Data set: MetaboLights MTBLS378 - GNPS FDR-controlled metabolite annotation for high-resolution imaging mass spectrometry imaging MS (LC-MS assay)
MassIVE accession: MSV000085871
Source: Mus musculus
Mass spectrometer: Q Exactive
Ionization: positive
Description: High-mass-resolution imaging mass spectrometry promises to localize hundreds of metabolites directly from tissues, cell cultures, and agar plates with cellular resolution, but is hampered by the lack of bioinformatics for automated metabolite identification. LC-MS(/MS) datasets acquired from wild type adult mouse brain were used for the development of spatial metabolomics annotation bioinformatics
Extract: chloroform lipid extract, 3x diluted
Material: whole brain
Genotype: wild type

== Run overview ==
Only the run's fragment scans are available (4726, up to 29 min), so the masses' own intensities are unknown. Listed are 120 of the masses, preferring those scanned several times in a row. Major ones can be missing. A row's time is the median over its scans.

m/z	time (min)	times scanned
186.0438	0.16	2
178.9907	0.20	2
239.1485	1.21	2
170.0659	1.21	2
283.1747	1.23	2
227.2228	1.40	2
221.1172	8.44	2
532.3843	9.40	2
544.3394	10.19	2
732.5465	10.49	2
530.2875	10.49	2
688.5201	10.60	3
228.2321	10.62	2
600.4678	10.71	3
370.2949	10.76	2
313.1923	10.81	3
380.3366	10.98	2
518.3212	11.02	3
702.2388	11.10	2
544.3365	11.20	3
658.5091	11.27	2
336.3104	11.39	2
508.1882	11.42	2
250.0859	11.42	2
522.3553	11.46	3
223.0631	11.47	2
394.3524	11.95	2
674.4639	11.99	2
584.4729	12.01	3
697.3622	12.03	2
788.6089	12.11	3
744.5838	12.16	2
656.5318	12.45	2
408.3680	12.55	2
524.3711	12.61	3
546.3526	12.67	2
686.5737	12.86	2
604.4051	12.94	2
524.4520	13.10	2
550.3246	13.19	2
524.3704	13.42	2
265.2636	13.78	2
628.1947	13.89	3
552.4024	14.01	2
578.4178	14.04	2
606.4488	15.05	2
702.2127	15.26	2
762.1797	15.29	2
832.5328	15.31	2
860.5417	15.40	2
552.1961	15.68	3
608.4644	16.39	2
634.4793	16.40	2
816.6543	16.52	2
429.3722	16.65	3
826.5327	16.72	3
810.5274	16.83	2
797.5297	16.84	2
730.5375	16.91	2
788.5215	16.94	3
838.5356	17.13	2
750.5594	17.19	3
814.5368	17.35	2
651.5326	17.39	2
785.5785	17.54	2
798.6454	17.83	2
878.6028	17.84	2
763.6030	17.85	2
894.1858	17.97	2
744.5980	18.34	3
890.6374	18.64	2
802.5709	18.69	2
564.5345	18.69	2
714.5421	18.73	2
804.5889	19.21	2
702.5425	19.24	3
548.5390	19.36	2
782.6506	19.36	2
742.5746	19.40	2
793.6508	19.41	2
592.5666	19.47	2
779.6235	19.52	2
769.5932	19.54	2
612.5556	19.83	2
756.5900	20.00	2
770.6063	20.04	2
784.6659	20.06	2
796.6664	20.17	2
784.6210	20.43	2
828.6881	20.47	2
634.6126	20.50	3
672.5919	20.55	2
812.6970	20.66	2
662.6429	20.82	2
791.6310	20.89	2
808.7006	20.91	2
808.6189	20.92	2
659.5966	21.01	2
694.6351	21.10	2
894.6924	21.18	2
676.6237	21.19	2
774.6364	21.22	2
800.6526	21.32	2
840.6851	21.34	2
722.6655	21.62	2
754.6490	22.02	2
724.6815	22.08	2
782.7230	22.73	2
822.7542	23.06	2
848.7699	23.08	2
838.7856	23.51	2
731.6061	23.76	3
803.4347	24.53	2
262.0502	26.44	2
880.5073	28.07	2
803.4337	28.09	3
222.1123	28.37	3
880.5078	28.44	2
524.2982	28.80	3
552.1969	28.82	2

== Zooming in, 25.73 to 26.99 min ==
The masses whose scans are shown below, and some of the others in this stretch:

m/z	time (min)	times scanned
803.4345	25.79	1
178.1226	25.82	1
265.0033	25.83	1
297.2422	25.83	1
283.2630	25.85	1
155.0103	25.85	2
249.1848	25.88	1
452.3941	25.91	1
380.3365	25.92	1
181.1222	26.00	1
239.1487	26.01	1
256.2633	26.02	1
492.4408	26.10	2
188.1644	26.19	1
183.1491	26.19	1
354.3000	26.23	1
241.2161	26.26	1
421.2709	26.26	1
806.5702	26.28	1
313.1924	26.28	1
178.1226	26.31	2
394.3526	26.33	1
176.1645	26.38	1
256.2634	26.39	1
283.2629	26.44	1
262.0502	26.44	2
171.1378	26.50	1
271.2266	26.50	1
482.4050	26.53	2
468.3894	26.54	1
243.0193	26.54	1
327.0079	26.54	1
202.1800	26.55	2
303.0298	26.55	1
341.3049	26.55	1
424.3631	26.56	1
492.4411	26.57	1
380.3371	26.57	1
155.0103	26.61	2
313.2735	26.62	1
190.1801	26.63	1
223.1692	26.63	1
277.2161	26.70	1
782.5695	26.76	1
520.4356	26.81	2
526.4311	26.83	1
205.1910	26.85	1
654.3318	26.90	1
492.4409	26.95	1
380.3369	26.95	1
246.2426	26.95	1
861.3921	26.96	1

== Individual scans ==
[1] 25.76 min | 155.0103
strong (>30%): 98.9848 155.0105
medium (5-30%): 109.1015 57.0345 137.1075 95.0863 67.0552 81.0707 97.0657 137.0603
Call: Tentative composition C3H8O5P+. This spectrum alone may not be enough to confirm it.
Assigned peaks:
  m/z 155.0105 C3H8O5P+ precursor
  m/z 98.9848 H4O4P+
Ranked candidates for C3H9O6P [M+H-H2O]+:
  Glycerol 3-phosphate, O=P(O)(O)OCC(O)CO, p=0.28
  none of these, p=0.72

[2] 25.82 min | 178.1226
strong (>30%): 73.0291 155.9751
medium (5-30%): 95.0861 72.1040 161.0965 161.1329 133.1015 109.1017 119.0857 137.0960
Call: Tentative composition C11H16NO+. This spectrum alone may not be enough to confirm it. Some main peaks are unassigned, so the spectrum may be mixed.

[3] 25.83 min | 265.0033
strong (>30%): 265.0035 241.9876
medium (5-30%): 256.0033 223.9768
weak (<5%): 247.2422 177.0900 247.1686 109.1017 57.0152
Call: Likely iron adduct ion: FeC10H11NO4+.

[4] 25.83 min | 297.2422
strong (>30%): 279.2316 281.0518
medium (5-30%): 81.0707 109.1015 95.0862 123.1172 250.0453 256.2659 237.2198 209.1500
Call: Neutral losses: H2O to 279.2316. By mass alone: 123.1172 C9H15+, 109.1015 C8H13+, 95.0862 C7H11+. No confident formula. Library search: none.

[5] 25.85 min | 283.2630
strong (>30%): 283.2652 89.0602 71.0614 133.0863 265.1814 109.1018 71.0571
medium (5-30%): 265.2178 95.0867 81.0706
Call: By mass alone: 109.1018 C8H13+, 89.0602 C4H9O2+, 81.0706 C6H9+. No confident formula. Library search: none.

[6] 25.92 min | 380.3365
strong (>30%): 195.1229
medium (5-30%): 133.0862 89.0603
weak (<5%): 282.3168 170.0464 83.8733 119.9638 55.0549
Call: [M+NH4]+ of C20H42O5; a weak lead is 3,6,9,12-Tetraoxatetracosan-1-ol, CCCCCCCCCCCCOCCOCCOCCOCCO or something close to it.
Assigned peaks:
  m/z 282.3168 C19H40N+
  m/z 195.1229 C8H19O5+
Ranked candidates for C20H42O5 [M+NH4]+:
  3,6,9,12-Tetraoxatetracosan-1-ol, CCCCCCCCCCCCOCCOCCOCCOCCO, p=0.23
  CC(C)CC(C)CC(CC(C)C)OCCOCCOCCOCCO, p=0.03
  none of these, p=0.74

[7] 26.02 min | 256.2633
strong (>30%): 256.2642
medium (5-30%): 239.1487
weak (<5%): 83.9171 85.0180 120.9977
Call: Tentative composition C16H34NO+.

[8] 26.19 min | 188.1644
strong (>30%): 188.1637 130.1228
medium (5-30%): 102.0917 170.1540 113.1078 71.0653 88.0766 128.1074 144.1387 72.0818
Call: Tentative composition C10H22NO2+. This spectrum alone may not be enough to confirm it.
Assigned peaks:
  m/z 188.1637 C10H22NO2+ precursor
  m/z 170.1540 C10H20NO+
  m/z 144.1387 C8H18NO+
  m/z 130.1228 C7H16NO+
  m/z 128.1074 C7H14NO+
  m/z 102.0917 C5H12NO+
  m/z 88.0766 C4H10NO+
  m/z 72.0818 C4H10N+

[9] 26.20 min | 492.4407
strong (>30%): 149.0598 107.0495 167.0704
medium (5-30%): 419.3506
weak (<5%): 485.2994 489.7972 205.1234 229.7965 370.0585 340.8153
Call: [M+NH4]+ of C31H54O3; a weak lead is octadecyl 3-(3-tert-butyl-4-hydroxyphenyl)propanoate, CCCCCCCCCCCCCCCCCCOC(=O)CCc1ccc(O)c(C(C)(C)C)c1 or something close to it.
Assigned peaks:
  m/z 419.3506 C27H47O3+
  m/z 167.0704 C9H11O3+
  m/z 149.0598 C9H9O2+
  m/z 107.0495 C7H7O+
Ranked candidates for C31H54O3 [M+NH4]+:
  octadecyl 3-(3-tert-butyl-4-hydroxyphenyl)propanoate, CCCCCCCCCCCCCCCCCCOC(=O)CCc1ccc(O)c(C(C)(C)C)c1, p=0.40
  tetradecyl 3-(3,5-ditert-butyl-4-hydroxyphenyl)propanoate, CCCCCCCCCCCCCCOC(=O)CCc1cc(C(C)(C)C)c(O)c(C(C)(C)C)c1, p=0.04
  none of these, p=0.56

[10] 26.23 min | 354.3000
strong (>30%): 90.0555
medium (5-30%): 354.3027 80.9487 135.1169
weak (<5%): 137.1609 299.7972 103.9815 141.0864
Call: Tentatively the lipid FA 18:1 amide of alanine (C21H39NO3, [M+H]+).
Assigned peaks:
  m/z 354.3027 C21H40NO3+ precursor
  m/z 135.1169 C10H15+
  m/z 90.0555 C3H8NO2+

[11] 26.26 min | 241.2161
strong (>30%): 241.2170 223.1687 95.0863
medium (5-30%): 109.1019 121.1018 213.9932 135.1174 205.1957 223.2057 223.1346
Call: C15H29O2+; most likely C15H28O2 as [M+H]+. No structure assigned.
Assigned peaks:
  m/z 241.2170 C15H29O2+ precursor
  m/z 223.2057 C15H27O+
  m/z 205.1957 C15H25+
  m/z 121.1018 C9H13+
  m/z 109.1019 C8H13+
  m/z 95.0863 C7H11+
Ranked candidates for C15H28O2 [M+H]+:
  CC(C)(O)C1CCC2(C)CCCC(C)(O)C2C1, p=0.04
  4-[2-(4-hydroxycyclohexyl)propan-2-yl]cyclohexan-1-ol, CC(C)(C1CCC(O)CC1)C1CCC(O)CC1, p=0.04
  none of these, p=0.92

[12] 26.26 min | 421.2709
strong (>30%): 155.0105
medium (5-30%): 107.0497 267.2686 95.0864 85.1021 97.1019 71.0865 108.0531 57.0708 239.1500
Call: Tentative composition C21H42O6P+.
Assigned peaks:
  m/z 267.2686 C18H35O+
  m/z 155.0105 C3H8O5P+
  m/z 107.0497 C7H7O+
  m/z 97.1019 C7H13+
  m/z 95.0864 C7H11+
  m/z 85.1021 C6H13+
  m/z 71.0865 C5H11+
  m/z 57.0708 C4H9+
Ranked candidates for C21H41O6P [M+H]+:
  CPA(18:0/0:0), CCCCCCCCCCCCCCCCCC(=O)OCC1COP(=O)(O)O1, p=0.23
  none of these, p=0.77

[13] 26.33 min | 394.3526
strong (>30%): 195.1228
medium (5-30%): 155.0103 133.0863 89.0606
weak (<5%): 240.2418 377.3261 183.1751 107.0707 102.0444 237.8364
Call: C21H48NO5+; most likely C21H44O5 as [M+NH4]+. No structure assigned.
Assigned peaks:
  m/z 195.1228 C8H19O5+
Ranked candidates for C21H44O5 [M+NH4]+:
  2-[2-[2-(2-tridecoxyethoxy)ethoxy]ethoxy]ethanol, CCCCCCCCCCCCCOCCOCCOCCOCCO, p=0.13
  2-[2-[2-[2-(11-methyldodecoxy)ethoxy]ethoxy]ethoxy]ethanol, CC(C)CCCCCCCCCCOCCOCCOCCOCCO, p=0.03
  none of these, p=0.84

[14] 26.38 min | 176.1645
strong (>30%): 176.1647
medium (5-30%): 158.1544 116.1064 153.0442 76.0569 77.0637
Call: C9H22NO2+; most likely C9H21NO2 as [M+H]+. No structure assigned.
Assigned peaks:
  m/z 176.1647 C9H22NO2+ precursor
  m/z 158.1544 C9H20NO+
  m/z 116.1064 C6H14NO+
Ranked candidates for C9H21NO2 [M+H]+:
  CCCCN(CO)CCC(C)O (in silico), p=0.11
  CCN(CC)CC(O)CC(C)O (in silico), p=0.06
  CCCCN(CO)CCCCO (in silico), p=0.04
  none of these, p=0.79

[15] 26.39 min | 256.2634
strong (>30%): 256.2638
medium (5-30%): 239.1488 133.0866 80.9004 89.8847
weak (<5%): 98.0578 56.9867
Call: Tentative composition C16H34NO+.

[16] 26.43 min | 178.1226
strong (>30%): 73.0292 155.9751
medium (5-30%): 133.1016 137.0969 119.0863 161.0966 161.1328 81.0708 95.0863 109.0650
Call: Tentative composition C11H16NO+. This spectrum alone may not be enough to confirm it. Some main peaks are unassigned, so the spectrum may be mixed.

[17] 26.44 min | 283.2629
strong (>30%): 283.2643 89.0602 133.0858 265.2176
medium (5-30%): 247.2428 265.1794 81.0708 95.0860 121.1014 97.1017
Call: Ion formula C18H35O2+; adduct and structure open.
Assigned peaks:
  m/z 283.2643 C18H35O2+ precursor
  m/z 247.2428 C18H31+
  m/z 121.1014 C9H13+
  m/z 97.1017 C7H13+
  m/z 95.0860 C7H11+
  m/z 81.0708 C6H9+

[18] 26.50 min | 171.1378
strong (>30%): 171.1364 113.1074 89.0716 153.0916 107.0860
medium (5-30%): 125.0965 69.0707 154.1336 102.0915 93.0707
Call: Ion formula C10H19O2+; adduct and structure open. Possibly formed in the source.

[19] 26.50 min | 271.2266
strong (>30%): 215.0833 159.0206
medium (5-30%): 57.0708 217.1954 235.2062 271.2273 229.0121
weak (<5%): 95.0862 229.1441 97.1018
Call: Tentative composition C16H31O3+. This spectrum alone may not be enough to confirm it. Some main peaks are unassigned, so the spectrum may be mixed.

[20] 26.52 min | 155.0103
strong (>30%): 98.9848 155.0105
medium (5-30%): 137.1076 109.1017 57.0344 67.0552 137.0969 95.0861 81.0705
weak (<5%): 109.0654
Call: Tentative composition C3H8O5P+. This spectrum alone may not be enough to confirm it.
Assigned peaks:
  m/z 155.0105 C3H8O5P+ precursor
  m/z 98.9848 H4O4P+
  m/z 57.0344 C3H5O+
Ranked candidates for C3H9O6P [M+H-H2O]+:
  Glycerol 3-phosphate, O=P(O)(O)OCC(O)CO, p=0.28
  none of these, p=0.72

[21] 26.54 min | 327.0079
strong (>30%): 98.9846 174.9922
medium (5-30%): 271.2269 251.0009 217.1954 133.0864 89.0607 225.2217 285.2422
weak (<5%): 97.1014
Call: C9H19Cl3O4P+; most likely C9H18Cl3O4P as [M+H]+. No structure assigned.

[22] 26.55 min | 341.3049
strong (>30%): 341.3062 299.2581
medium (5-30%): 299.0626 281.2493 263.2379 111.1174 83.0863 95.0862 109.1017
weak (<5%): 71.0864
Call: Tentatively the lipid MG 18:0 (C21H42O4, [M+H-H2O]+). This spectrum alone may not be enough to confirm it.
Assigned peaks:
  m/z 341.3062 C21H41O3+ precursor
  m/z 299.2581 C18H35O3+
  m/z 263.2379 C18H31O+
  m/z 111.1174 C8H15+
  m/z 109.1017 C8H13+
  m/z 95.0862 C7H11+
  m/z 83.0863 C6H11+
  m/z 71.0864 C5H11+

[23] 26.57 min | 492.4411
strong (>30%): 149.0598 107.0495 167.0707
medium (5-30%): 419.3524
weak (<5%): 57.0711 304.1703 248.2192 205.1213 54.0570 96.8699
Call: [M+NH4]+ of C31H54O3; a weak lead is octadecyl 3-(3-tert-butyl-4-hydroxyphenyl)propanoate, CCCCCCCCCCCCCCCCCCOC(=O)CCc1ccc(O)c(C(C)(C)C)c1 or something close to it. Likely class: Fatty Acyls.
Assigned peaks:
  m/z 419.3524 C27H47O3+
  m/z 167.0707 C9H11O3+
  m/z 149.0598 C9H9O2+
  m/z 107.0495 C7H7O+
Ranked candidates for C31H54O3 [M+NH4]+:
  octadecyl 3-(3-tert-butyl-4-hydroxyphenyl)propanoate, CCCCCCCCCCCCCCCCCCOC(=O)CCc1ccc(O)c(C(C)(C)C)c1, p=0.40
  tetradecyl 3-(3,5-ditert-butyl-4-hydroxyphenyl)propanoate, CCCCCCCCCCCCCCOC(=O)CCc1cc(C(C)(C)C)c(O)c(C(C)(C)C)c1, p=0.04
  none of these, p=0.56

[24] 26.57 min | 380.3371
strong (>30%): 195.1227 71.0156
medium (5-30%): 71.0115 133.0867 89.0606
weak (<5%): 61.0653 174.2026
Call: [M+NH4]+ of C20H42O5; a weak lead is 3,6,9,12-Tetraoxatetracosan-1-ol, CCCCCCCCCCCCOCCOCCOCCOCCO or something close to it.
Assigned peaks:
  m/z 195.1227 C8H19O5+
  m/z 61.0653 C3H9O+

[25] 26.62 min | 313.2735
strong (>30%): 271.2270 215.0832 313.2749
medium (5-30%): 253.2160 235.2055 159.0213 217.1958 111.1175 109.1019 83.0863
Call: Ion formula C19H37O3+; adduct and structure open.
Assigned peaks:
  m/z 313.2749 C19H37O3+ precursor
  m/z 271.2270 C16H31O3+
  m/z 253.2160 C16H29O2+
  m/z 235.2055 C16H27O+
  m/z 217.1958 C16H25+
  m/z 111.1175 C8H15+
  m/z 109.1019 C8H13+
  m/z 83.0863 C6H11+

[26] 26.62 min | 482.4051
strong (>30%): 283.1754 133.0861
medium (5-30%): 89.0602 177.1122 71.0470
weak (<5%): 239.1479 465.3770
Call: C25H56NO7+; most likely C25H52O7 as [M+NH4]+. No structure assigned.
Assigned peaks:
  m/z 283.1754 C12H27O7+
Ranked candidates for C25H52O7 [M+NH4]+:
  CCCCCCCCCCCCCOCCOCCOCCOCCOCCOCCO, p=0.15
  CCCCCCCCCCCC(C)OCCOCCOCCOCCOCCOCCO (in silico), p=0.08
  none of these, p=0.77

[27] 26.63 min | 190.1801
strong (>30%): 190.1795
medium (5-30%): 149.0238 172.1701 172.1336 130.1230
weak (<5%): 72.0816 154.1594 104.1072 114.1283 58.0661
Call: C10H24NO2+; most likely C10H23NO2 as [M+H]+. No structure assigned.

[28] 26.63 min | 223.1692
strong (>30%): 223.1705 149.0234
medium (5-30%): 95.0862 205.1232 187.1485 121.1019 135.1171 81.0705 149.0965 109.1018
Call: Ion formula C14H23O2+; adduct and structure open.

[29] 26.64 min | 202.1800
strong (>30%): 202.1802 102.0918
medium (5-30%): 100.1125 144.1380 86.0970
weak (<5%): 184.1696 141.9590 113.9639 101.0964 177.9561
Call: Ion formula C11H24NO2+; adduct and structure open.
Assigned peaks:
  m/z 202.1802 C11H24NO2+ precursor
  m/z 184.1696 C11H22NO+
  m/z 144.1380 C8H18NO+
  m/z 102.0918 C5H12NO+
  m/z 101.0964 C6H13O+
  m/z 100.1125 C6H14N+
  m/z 86.0970 C5H12N+
Ranked candidates for C11H20O2 [M+NH4]+:
  Cyclohexyl isovalerate, CC(C)CC(=O)OC1CCCCC1, p=0.27
  none of these, p=0.73

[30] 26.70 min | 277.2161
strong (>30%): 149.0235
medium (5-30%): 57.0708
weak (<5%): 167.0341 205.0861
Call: Tentative composition C18H29O2+. Some main peaks are unassigned, so the spectrum may be mixed.

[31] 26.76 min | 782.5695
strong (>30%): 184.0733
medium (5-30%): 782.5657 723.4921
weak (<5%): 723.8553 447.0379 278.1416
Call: C44H81NO8P+; most likely C44H80NO8P as [M+H]+. No structure assigned. Likely class: Glycerophospholipids.

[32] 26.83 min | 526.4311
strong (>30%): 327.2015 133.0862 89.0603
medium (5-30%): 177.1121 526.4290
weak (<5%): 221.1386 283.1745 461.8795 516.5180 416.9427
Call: C27H60NO8+; most likely C27H56O8 as [M+NH4]+. No structure assigned.
Assigned peaks:
  m/z 526.4290 C27H60NO8+ precursor
  m/z 327.2015 C14H31O8+

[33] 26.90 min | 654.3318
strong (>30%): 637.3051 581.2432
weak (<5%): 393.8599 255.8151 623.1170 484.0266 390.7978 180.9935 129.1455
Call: Tentatively CC(C)(C)c1ccc(OP2(=O)OCC3(CO2)COP(=O)(Oc2ccc(C(C)(C)C)cc2C(C)(C)C)OC3)c(C(C)(C)C)c1 (C33H50O8P2, [M+NH4]+). This scan alone may not settle the call.
Assigned peaks:
  m/z 637.3051 C33H51O8P2+
  m/z 581.2432 C29H43O8P2+
Ranked candidates for C33H50O8P2 [M+NH4]+:
  CC(C)(C)c1ccc(OP2(=O)OCC3(CO2)COP(=O)(Oc2ccc(C(C)(C)C)cc2C(C)(C)C)OC3)c(C(C)(C)C)c1, p=0.58
  none of these, p=0.42

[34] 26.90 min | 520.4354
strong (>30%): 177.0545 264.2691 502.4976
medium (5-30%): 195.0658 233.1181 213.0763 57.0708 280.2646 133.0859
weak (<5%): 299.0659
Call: Ion formula C32H58NO4+; adduct and structure open. This scan alone may not settle the call.
Assigned peaks:
  m/z 280.2646 C18H34NO+
  m/z 264.2691 C18H34N+
  m/z 233.1181 C14H17O3+
  m/z 195.0658 C10H11O4+
  m/z 177.0545 C10H9O3+
  m/z 57.0708 C4H9+

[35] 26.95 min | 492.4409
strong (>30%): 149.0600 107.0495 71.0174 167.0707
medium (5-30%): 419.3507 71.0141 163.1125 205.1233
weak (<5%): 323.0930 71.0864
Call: [M+NH4]+ of C31H54O3; a weak lead is octadecyl 3-(3-tert-butyl-4-hydroxyphenyl)propanoate, CCCCCCCCCCCCCCCCCCOC(=O)CCc1ccc(O)c(C(C)(C)C)c1 or something close to it. Likely class: Fatty Acyls.
Assigned peaks:
  m/z 419.3507 C27H47O3+
  m/z 205.1233 C13H17O2+
  m/z 167.0707 C9H11O3+
  m/z 163.1125 C11H15O+
  m/z 149.0600 C9H9O2+
  m/z 107.0495 C7H7O+
  m/z 71.0864 C5H11+
Ranked candidates for C31H54O3 [M+NH4]+:
  octadecyl 3-(3-tert-butyl-4-hydroxyphenyl)propanoate, CCCCCCCCCCCCCCCCCCOC(=O)CCc1ccc(O)c(C(C)(C)C)c1, p=0.39
  tetradecyl 3-(3,5-ditert-butyl-4-hydroxyphenyl)propanoate, CCCCCCCCCCCCCCOC(=O)CCc1cc(C(C)(C)C)c(O)c(C(C)(C)C)c1, p=0.04
  none of these, p=0.57

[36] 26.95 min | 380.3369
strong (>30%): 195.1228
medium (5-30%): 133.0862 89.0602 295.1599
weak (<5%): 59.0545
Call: [M+NH4]+ of C20H42O5; a weak lead is 3,6,9,12-Tetraoxatetracosan-1-ol, CCCCCCCCCCCCOCCOCCOCCOCCO or something close to it.
Assigned peaks:
  m/z 195.1228 C8H19O5+

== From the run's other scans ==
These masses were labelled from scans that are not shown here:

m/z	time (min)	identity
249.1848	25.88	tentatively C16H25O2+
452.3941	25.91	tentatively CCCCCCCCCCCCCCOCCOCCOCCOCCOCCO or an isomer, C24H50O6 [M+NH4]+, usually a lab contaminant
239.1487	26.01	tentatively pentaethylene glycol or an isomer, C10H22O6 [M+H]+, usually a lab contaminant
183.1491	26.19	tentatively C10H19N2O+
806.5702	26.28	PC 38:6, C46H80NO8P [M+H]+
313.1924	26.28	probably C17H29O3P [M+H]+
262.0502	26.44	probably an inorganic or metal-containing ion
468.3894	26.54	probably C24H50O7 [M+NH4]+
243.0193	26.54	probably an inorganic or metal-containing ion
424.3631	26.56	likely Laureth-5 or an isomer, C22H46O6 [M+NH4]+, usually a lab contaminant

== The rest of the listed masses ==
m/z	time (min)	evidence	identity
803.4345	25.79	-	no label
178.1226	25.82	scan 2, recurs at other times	tentatively C11H16NO+ (the spectrum may be mixed) (perhaps background, or a peak's tail)
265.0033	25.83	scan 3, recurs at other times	probably an iron adduct ion (perhaps background, or a peak's tail)
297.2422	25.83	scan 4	no label
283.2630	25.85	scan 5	no label
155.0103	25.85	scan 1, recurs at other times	tentatively C3H8O5P+ (perhaps background, or a peak's tail)
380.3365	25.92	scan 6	tentatively 3,6,9,12-Tetraoxatetracosan-1-ol or an isomer, C20H42O5 [M+NH4]+, usually a lab contaminant
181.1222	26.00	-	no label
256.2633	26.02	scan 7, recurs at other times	tentatively C16H34NO+ (perhaps background, or a peak's tail)
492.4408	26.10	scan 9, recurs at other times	tentatively octadecyl 3-(3-tert-butyl-4-hydroxyphenyl)propanoate or an isomer, C31H54O3 [M+NH4]+, usually a lab contaminant (perhaps background, or a peak's tail)
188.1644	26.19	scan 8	tentatively C10H22NO2+
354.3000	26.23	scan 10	tentatively FA 18:1 amide of alanine, C21H39NO3 [M+H]+
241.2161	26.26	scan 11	probably C15H28O2 [M+H]+
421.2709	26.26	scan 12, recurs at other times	tentatively C21H42O6P+ (perhaps background, or a peak's tail)
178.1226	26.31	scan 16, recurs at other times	tentatively C11H16NO+ (the spectrum may be mixed) (perhaps background, or a peak's tail)
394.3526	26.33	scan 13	probably C21H44O5 [M+NH4]+
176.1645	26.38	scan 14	probably C9H21NO2 [M+H]+
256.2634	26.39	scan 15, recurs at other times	tentatively C16H34NO+ (perhaps background, or a peak's tail)
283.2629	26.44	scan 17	C18H35O2+
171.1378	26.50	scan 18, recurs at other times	probably C10H19O2+ (perhaps background, or a peak's tail)
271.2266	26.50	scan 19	tentatively C16H31O3+ (the spectrum may be mixed)
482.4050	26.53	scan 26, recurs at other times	probably C25H52O7 [M+NH4]+ (perhaps background, or a peak's tail)
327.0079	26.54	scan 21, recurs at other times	probably C9H18Cl3O4P [M+H]+ (perhaps background, or a peak's tail)
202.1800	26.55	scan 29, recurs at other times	C11H24NO2+ (perhaps background, or a peak's tail)
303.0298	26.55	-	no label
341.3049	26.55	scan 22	tentatively MG 18:0, C21H42O4 [M+H-H2O]+
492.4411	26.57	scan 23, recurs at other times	tentatively octadecyl 3-(3-tert-butyl-4-hydroxyphenyl)propanoate or an isomer, C31H54O3 [M+NH4]+, usually a lab contaminant (perhaps background, or a peak's tail)
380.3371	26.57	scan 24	tentatively 3,6,9,12-Tetraoxatetracosan-1-ol or an isomer, C20H42O5 [M+NH4]+, usually a lab contaminant
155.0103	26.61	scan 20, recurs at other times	tentatively C3H8O5P+ (perhaps background, or a peak's tail)
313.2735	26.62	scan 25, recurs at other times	C19H37O3+ (perhaps background, or a peak's tail)
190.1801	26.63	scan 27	probably C10H23NO2 [M+H]+
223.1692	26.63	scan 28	probably C14H23O2+
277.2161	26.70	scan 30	tentatively C18H29O2+ (the spectrum may be mixed)
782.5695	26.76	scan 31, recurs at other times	probably C44H80NO8P [M+H]+ (perhaps background, or a peak's tail)
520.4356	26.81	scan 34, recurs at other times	probably C32H58NO4+ (perhaps background, or a peak's tail)
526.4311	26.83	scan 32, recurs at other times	probably C27H56O8 [M+NH4]+ (perhaps background, or a peak's tail)
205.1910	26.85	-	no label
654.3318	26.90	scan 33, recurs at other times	tentatively CC(C)(C)c1ccc(OP2(=O)OCC3(CO2)COP(=O)(Oc2ccc(C(C)(C)C)cc2C(C)(C)C)OC3)c(C(C)(C)C)c1, C33H50O8P2 [M+NH4]+, usually a lab contaminant (perhaps background, or a peak's tail)
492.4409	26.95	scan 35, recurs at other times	tentatively octadecyl 3-(3-tert-butyl-4-hydroxyphenyl)propanoate or an isomer, C31H54O3 [M+NH4]+, usually a lab contaminant (perhaps background, or a peak's tail)
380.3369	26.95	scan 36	tentatively 3,6,9,12-Tetraoxatetracosan-1-ol or an isomer, C20H42O5 [M+NH4]+, usually a lab contaminant
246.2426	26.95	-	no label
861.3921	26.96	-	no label